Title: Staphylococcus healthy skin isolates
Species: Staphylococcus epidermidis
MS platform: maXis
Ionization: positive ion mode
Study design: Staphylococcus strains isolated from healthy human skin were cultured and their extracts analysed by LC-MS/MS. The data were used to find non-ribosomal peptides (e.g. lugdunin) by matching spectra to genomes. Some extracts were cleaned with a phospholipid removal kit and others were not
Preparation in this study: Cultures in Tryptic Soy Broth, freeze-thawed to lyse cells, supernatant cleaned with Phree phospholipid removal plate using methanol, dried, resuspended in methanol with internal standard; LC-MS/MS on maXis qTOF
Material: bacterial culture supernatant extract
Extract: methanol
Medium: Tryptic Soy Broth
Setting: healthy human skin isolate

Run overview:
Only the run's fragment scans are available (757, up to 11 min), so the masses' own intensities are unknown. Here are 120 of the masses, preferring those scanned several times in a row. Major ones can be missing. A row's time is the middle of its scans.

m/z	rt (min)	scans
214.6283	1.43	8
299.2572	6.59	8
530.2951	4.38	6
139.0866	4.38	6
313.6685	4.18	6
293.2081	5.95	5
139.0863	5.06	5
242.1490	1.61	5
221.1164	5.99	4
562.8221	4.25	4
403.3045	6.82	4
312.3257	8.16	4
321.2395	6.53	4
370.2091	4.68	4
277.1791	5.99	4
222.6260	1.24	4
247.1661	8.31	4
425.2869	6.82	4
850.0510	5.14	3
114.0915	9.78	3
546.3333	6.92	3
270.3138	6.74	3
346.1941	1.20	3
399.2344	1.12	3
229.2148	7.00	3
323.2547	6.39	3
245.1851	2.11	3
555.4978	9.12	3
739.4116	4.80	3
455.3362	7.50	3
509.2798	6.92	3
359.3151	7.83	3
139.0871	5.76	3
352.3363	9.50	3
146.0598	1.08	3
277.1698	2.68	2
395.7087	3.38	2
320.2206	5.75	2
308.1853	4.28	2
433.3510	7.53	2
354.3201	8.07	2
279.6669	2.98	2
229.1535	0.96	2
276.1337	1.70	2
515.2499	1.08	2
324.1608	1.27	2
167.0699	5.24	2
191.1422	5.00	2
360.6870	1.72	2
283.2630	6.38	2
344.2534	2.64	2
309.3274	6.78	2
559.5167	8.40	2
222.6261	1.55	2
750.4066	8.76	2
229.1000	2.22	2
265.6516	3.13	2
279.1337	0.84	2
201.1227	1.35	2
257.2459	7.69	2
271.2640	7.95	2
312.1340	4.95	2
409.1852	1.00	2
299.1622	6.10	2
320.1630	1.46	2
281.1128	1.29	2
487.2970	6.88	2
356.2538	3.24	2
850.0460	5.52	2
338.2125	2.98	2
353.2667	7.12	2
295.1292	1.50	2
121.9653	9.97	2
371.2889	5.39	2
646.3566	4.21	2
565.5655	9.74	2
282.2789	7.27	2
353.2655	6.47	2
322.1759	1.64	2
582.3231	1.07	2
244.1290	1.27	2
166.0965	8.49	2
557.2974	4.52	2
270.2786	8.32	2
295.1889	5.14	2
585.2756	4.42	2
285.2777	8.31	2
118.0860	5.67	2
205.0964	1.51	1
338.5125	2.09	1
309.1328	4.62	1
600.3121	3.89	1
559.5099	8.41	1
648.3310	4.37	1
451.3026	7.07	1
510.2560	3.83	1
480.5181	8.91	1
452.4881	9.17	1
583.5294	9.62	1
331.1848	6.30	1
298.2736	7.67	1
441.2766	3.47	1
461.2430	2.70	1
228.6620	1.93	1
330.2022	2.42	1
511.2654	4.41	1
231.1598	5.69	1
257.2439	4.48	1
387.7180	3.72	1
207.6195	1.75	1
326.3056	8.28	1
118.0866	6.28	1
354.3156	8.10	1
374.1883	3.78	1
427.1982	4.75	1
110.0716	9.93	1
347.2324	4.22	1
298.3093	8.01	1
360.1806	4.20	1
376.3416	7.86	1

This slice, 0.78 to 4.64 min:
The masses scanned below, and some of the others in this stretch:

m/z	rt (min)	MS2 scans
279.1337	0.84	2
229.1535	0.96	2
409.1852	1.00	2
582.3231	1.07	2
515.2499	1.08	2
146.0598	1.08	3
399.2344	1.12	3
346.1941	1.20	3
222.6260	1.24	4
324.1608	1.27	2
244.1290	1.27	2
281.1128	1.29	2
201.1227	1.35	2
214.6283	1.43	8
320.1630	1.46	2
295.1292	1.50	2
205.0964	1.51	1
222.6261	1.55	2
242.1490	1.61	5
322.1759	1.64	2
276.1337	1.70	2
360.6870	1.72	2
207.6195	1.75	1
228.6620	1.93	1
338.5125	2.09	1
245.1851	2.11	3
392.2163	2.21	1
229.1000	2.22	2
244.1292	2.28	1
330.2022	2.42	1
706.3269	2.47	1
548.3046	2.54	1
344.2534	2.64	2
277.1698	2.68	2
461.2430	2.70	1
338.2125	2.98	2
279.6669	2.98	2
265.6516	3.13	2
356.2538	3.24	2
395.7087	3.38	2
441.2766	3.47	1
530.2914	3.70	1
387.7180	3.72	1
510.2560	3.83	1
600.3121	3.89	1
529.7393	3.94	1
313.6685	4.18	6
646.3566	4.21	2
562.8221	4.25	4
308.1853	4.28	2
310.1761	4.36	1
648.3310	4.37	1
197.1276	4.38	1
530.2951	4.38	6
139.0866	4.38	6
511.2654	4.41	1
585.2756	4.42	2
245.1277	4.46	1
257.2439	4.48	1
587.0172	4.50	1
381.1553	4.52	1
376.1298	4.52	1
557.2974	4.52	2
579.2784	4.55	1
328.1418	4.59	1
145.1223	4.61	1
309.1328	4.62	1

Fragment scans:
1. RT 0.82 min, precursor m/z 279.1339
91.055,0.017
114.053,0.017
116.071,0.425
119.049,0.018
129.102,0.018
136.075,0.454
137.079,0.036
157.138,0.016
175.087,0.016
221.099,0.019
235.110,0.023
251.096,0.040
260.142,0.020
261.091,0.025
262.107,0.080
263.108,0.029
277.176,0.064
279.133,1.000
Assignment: Formula C14H18N2O4, ion [M+H]+. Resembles tyrosyl-proline (NC(Cc1ccc(O)cc1)C(=O)N1CCCC1C(=O)O) but not peak for peak; possibly an isomer.
Peaks:
  m/z 91.055 C7H7+
  m/z 114.053 C5H8NO2+
  m/z 116.071 C5H10NO2+
  m/z 119.049 C8H7O+
  m/z 136.075 C8H10NO+
  m/z 262.107 C14H16NO4+ (NH3 lost)
  m/z 279.133 C14H19N2O4+ precursor

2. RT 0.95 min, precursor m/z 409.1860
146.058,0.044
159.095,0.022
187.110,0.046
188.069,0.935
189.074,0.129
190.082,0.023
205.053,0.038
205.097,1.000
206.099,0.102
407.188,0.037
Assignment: Composition C22H25N4O4+; not identified further.
Peaks:
  m/z 188.069 C11H10NO2+
  m/z 205.097 C11H13N2O2+

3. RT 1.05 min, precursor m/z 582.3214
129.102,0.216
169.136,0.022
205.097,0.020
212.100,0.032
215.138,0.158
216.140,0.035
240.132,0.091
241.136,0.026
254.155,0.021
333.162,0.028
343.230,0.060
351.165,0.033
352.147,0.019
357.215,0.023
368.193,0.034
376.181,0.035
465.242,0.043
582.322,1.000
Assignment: Likely formula C26H43N7O8 ([M+H]+, ion C26H44N7O8+).
Peaks:
  m/z 129.102 C6H13N2O+
  m/z 205.097 C11H13N2O2+
  m/z 215.138 C10H19N2O3+
  m/z 333.162 C14H25N2O7+
  m/z 368.193 C16H26N5O5+
  m/z 376.181 C14H26N5O7+
  m/z 582.322 C26H44N7O8+ precursor

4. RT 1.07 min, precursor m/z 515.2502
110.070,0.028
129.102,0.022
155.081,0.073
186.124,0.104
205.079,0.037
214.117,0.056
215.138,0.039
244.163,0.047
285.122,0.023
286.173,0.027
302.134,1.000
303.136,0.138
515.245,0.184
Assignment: Likely formula C21H34N6O9 ([M+H]+, ion C21H35N6O9+).
Peaks:
  m/z 155.081 C7H11N2O2+
  m/z 186.124 C8H16N3O2+
  m/z 244.163 C11H22N3O3+
  m/z 302.134 C12H20N3O6+
  m/z 515.245 C21H35N6O9+ precursor
Possible structures for C21H34N6O9 [M+H]+ (probability):
  CC(C)C(NC(=O)C(N)CC(N)=O)C(=O)N1CCCC1C(=O)NCC(=O)NC(CCC(=O)O)C(=O)O (in silico) (13%)
  something else (87%)

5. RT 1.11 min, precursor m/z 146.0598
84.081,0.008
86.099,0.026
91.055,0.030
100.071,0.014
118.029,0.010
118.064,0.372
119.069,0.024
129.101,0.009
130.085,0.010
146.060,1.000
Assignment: Composition C9H8NO+; not identified further.
Peaks:
  m/z 91.055 C7H7+ (C2HNO lost)
  m/z 118.064 C8H8N+ (CO lost)
  m/z 146.060 C9H8NO+ precursor

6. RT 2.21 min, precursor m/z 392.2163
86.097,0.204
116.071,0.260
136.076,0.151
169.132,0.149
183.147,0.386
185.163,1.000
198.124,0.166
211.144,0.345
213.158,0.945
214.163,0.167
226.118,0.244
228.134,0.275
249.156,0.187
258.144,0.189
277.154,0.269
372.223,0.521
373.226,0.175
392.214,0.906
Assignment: Likely formula C20H29N3O5 ([M+H]+, ion C20H30N3O5+).
Peaks:
  m/z 86.097 C5H12N+
  m/z 116.071 C5H10NO2+
  m/z 136.076 C8H10NO+
  m/z 169.132 C9H17N2O+
  m/z 183.147 C10H19N2O+
  m/z 185.163 C10H21N2O+
  m/z 198.124 C9H16N3O2+
  m/z 211.144 C11H19N2O2+
  m/z 213.158 C11H21N2O2+
  m/z 226.118 C10H16N3O3+
  m/z 228.134 C10H18N3O3+
  m/z 258.144 C11H20N3O4+
  m/z 277.154 C15H21N2O3+
  m/z 392.214 C20H30N3O5+ precursor

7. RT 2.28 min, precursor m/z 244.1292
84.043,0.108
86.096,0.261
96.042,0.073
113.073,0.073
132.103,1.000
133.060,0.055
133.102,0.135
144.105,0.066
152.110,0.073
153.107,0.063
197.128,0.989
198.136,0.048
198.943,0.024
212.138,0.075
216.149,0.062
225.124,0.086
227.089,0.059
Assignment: Composition C10H18N3O4+; not identified further.
Peaks:
  m/z 84.043 C4H6NO+
  m/z 86.096 C5H12N+
  m/z 132.103 C6H14NO2+
  m/z 133.060 C4H9N2O3+

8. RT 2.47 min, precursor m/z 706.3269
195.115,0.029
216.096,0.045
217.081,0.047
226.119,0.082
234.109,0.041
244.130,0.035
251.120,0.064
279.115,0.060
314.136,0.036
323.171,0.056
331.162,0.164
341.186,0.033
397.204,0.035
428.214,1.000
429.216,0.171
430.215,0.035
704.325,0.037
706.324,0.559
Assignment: Likely formula C32H47N7O9S ([M+H]+, ion C32H48N7O9S+).
Peaks:
  m/z 226.119 C10H16N3O3+
  m/z 706.324 C32H48N7O9S+ precursor
Possible structures for C32H47N7O9S [M+H]+ (probability):
  CSCCC(N)C(=O)NC(Cc1ccccc1)C(=O)N1CCCC1C(=O)N1CCCC1C(=O)NC(CCC(N)=O)C(=O)NC(CO)C(=O)O (in silico) (21%)
  something else (79%)

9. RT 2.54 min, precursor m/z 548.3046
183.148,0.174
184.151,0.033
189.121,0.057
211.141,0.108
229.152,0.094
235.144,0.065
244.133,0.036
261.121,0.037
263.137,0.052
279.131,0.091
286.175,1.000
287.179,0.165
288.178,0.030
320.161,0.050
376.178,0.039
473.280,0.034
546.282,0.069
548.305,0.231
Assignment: Likely formula C27H41N5O7 ([M+H]+, ion C27H42N5O7+).
Peaks:
  m/z 183.148 C10H19N2O+
  m/z 229.152 C11H21N2O3+
  m/z 235.144 C13H19N2O2+
  m/z 320.161 C16H22N3O4+
  m/z 548.305 C27H42N5O7+ precursor

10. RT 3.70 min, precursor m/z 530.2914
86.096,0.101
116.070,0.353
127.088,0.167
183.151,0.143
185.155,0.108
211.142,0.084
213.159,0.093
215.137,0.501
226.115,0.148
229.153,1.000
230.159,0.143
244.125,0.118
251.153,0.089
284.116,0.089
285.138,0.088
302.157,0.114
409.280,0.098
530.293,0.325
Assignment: Small ions: 116.070 C5H10NO2+, 86.096 C5H12N+.

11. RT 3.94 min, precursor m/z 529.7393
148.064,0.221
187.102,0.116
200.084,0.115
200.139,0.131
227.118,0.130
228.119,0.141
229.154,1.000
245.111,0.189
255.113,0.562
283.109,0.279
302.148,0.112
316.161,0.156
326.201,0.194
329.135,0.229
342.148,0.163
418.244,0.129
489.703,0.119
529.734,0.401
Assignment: Unassigned.

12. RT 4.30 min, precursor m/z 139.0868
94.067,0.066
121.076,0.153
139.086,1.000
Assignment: Best ion formula, uncertain: C7H11N2O+.
Peaks:
  m/z 94.067 C6H8N+ (CH3NO lost)
  m/z 121.076 C7H9N2+ (H2O lost)
  m/z 139.086 C7H11N2O+ precursor
Possible structures for C7H10N2O [M+H]+ (probability):
  2-amino-1-pyridin-3-ylethanol, NCC(O)c1cccnc1 (9%)
  2-amino-1-pyridin-4-ylethanol, NCC(O)c1ccncc1 (9%)
  ON1CNC2=CC=CCC21 (4%)
  2,3,4,5-tetrahydro-1H-indazol-3-ol, OC1NNC2=C1CCC=C2 (4%)
  N-[(Z)-(1-methyl-2-pyridinylidene)methyl]hydroxylamine, CN1C=CC=CC1=CNO (4%)
  something else (70%)

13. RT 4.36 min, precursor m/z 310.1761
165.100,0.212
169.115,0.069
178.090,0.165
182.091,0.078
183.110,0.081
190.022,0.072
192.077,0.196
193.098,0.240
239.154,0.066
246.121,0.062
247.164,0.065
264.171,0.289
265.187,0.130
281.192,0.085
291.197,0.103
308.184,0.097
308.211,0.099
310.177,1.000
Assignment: Losses from the precursor: CH2O2 to 264.171. Formula candidates: C15H24N3O4+, score 0.30.

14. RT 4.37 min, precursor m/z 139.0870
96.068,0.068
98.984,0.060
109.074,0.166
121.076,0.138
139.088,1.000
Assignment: Likely formula C7H10N2O ([M+H]+, ion C7H11N2O+).
Peaks:
  m/z 109.074 C6H9N2+ (CH2O lost)
  m/z 121.076 C7H9N2+ (H2O lost)
  m/z 139.088 C7H11N2O+ precursor
Possible structures for C7H10N2O [M+H]+ (probability):
  4,4a,5,8-tetrahydro-2H-pyrido[2,3-d][1,3]oxazine, C1=CNC2=NCOCC2C1 (26%)
  (3-amino-2-methyl-4-pyridinyl)methanol, Cc1nccc(CO)c1N (6%)
  5-methyl-2-(oxiran-2-ylmethyl)-1H-imidazole, Cc1cnc(CC2CO2)[nH]1 (6%)
  something else (62%)

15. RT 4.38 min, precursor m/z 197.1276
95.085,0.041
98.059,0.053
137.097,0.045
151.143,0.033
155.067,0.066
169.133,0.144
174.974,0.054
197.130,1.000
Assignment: Best ion formula, uncertain: C10H17N2O2+.
Peaks:
  m/z 95.085 C7H11+
  m/z 98.059 C5H8NO+ (C5H9NO lost)
  m/z 137.097 C9H13O+ (CH4N2O lost)
  m/z 169.133 C9H17N2O+ (CO lost)
  m/z 197.130 C10H17N2O2+ precursor

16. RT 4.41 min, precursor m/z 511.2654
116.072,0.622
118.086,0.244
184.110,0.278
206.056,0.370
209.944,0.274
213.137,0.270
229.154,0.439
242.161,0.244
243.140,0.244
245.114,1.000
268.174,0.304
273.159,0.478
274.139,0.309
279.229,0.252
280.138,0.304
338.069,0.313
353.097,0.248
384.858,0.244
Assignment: Small ions: 118.086 C5H12NO2+, 116.072 C5H10NO2+.

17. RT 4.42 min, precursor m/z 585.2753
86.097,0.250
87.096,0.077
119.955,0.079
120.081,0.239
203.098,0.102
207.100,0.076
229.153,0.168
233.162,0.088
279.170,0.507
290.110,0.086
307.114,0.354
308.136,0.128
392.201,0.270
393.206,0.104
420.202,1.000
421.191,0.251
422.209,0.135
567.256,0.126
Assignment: Tentatively CSCCC(NC=O)C(=O)NC(CC(C)C)C(=O)NC(Cc1ccccc1)C(=O)NC(Cc1ccccc1)C(=O)O or a related isomer (C30H40N4O6S, [M+H]+). A better scan would help confirm this.
Peaks:
  m/z 86.097 C5H12N+
  m/z 120.081 C8H10N+
  m/z 229.153 C11H21N2O3+
  m/z 290.110 C14H16N3O4+
  m/z 567.256 C30H39N4O5S+ (H2O lost)

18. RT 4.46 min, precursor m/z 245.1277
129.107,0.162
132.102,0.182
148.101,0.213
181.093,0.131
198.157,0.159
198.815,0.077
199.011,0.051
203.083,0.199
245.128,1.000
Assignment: Best ion formula, uncertain: C14H17N2O2+. A better scan would help confirm this.

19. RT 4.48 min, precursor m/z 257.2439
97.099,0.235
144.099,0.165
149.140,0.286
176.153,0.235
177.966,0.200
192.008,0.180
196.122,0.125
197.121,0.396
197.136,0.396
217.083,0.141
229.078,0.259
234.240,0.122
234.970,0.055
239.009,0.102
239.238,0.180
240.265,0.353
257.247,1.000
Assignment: Best ion formula, uncertain: C16H33O2+. A better scan would help confirm this. Some main peaks are unassigned, so the spectrum may be mixed.

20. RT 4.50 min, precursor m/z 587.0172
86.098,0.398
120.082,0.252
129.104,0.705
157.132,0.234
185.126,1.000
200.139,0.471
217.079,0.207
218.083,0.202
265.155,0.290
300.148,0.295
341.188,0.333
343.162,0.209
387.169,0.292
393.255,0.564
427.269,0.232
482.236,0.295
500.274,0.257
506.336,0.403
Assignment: Small ions: 86.098 C5H12N+. Commonly read as 86.098 (leucine or isoleucine immonium), though other structures fit.

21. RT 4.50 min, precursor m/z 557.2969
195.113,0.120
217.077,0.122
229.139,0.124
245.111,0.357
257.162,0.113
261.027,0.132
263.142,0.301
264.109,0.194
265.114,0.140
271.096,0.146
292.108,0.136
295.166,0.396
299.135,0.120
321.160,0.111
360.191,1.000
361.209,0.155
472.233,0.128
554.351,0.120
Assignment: Likely formula C29H40N4O7 ([M+H]+, ion C29H41N4O7+). A better scan would help confirm this.
Peaks:
  m/z 195.113 C10H15N2O2+
  m/z 264.109 C10H18NO7+
  m/z 265.114 C8H17N4O6+
  m/z 299.135 C12H19N4O5+
  m/z 321.160 C20H21N2O2+
  m/z 472.233 C26H34NO7+ (C3H7N3 lost)

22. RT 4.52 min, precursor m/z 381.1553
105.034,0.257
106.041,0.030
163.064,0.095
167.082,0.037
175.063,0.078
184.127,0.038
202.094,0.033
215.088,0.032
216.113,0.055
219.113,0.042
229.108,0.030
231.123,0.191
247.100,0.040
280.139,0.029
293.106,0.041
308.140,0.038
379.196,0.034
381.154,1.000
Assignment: Formula candidates: C20H21N4O4+, score 0.20.

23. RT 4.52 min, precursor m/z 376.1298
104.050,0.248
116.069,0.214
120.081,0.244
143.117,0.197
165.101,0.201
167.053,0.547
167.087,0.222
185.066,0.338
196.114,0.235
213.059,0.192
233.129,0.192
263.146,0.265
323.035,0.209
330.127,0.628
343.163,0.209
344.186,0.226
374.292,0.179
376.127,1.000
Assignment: Losses from the precursor: CH2O2 to 330.127. Formula candidates: C18H22N3O4S+, score 0.53. If right, neutral C18H21N3O4S, [M+H]+. Assuming C18H22N3O4S+: fragments: 330.127 C17H20N3O2S+, 233.129 C13H17N2O2+, 213.059 C10H13O3S+, 167.053 C9H11OS+, 165.101 C9H13N2O+, 143.117 C7H15N2O+, 120.081 C8H10N+, 116.069 C5H10NO2+, 104.050 C7H6N+.

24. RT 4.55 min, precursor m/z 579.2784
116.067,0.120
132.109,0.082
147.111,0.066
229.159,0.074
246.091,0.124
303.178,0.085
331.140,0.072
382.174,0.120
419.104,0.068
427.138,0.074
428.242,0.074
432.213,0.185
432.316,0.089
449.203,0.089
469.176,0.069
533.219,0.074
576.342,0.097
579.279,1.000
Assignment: Comes out with scan 21, and the two masses fit one molecule, C29H40N4O7, as [M+H]+ there and [M+Na]+ here. That would make the ion C29H40N4NaO7+.
Peaks:
  m/z 147.111 C6H15N2O2+
  m/z 229.159 C16H21O+
  m/z 533.219 C28H34N2NaO7+ (CH6N2 lost)
  m/z 579.279 C29H40N4NaO7+ precursor

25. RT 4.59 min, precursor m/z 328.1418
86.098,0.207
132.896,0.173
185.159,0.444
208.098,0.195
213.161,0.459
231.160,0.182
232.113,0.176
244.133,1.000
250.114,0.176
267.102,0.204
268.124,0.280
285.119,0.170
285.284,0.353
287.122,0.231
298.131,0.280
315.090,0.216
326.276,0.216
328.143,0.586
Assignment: Losses from the precursor: CH2O to 298.131, C2H4O2 to 268.124. Small ions: 86.098 C5H12N+. Commonly read as 86.098 (leucine or isoleucine immonium), though other structures fit.

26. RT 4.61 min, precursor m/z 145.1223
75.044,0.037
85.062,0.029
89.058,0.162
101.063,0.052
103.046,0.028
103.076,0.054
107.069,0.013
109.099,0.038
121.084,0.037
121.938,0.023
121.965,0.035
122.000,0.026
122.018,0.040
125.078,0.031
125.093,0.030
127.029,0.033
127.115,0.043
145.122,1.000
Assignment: Likely formula C8H16O2 ([M+H]+, ion C8H17O2+).

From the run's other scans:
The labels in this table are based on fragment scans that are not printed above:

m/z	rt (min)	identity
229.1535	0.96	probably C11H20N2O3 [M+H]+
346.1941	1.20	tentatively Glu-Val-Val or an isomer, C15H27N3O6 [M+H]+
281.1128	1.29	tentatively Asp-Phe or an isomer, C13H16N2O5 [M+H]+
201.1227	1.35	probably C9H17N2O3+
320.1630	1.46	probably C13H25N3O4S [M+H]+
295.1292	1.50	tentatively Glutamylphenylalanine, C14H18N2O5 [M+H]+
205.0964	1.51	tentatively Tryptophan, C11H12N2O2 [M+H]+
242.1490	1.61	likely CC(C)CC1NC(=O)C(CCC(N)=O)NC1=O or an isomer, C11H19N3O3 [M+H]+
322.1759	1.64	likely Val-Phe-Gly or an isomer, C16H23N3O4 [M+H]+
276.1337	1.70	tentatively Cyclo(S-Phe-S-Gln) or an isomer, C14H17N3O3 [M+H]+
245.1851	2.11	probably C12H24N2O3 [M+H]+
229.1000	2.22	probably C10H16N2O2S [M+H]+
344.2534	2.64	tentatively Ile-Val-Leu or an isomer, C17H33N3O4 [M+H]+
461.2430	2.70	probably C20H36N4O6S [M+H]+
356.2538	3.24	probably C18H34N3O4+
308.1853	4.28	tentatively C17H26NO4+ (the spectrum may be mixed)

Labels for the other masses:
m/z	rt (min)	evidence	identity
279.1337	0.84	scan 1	tentatively tyrosyl-proline or an isomer, C14H18N2O4 [M+H]+
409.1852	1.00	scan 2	C22H25N4O4+
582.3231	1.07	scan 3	probably C26H43N7O8 [M+H]+
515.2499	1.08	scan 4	probably C21H34N6O9 [M+H]+
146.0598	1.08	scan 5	C9H8NO+
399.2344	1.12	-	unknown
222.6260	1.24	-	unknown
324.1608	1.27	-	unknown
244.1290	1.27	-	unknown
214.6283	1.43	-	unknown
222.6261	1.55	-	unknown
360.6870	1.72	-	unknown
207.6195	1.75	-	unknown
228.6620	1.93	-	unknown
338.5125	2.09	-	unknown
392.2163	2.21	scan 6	probably C20H29N3O5 [M+H]+
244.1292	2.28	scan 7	C10H18N3O4+
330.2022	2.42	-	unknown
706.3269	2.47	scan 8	probably C32H47N7O9S [M+H]+
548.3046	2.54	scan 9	probably C27H41N5O7 [M+H]+
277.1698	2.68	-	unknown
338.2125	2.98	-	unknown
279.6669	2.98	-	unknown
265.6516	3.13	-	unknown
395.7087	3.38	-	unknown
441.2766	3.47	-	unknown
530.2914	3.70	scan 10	unknown
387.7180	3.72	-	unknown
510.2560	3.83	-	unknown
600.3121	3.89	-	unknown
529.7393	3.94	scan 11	unknown
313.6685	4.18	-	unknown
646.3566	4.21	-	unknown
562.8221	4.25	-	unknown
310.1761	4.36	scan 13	unknown
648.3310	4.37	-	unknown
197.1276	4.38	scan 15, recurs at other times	tentatively C10H17N2O2+ (perhaps background, or a peak's tail)
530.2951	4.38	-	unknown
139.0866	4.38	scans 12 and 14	probably C7H10N2O [M+H]+
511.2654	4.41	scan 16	unknown
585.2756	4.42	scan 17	tentatively CSCCC(NC=O)C(=O)NC(CC(C)C)C(=O)NC(Cc1ccccc1)C(=O)NC(Cc1ccccc1)C(=O)O or an isomer, C30H40N4O6S [M+H]+
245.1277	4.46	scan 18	tentatively C14H17N2O2+
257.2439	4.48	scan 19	tentatively C16H33O2+ (the spectrum may be mixed)
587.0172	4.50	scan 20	unknown
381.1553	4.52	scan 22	unknown
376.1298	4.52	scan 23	unknown
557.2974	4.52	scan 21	probably C29H40N4O7 [M+H]+
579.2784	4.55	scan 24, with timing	probably [M+Na]+ of the molecule that gives 557.2974 (C29H40N4O7)
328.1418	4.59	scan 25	unknown
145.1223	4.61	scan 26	probably C8H16O2 [M+H]+
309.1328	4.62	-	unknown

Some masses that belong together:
- At 4.52 min, 2 masses probably come from one molecule, C29H40N4O7: 557.2974 [M+H]+ and 579.2784 [M+Na]+.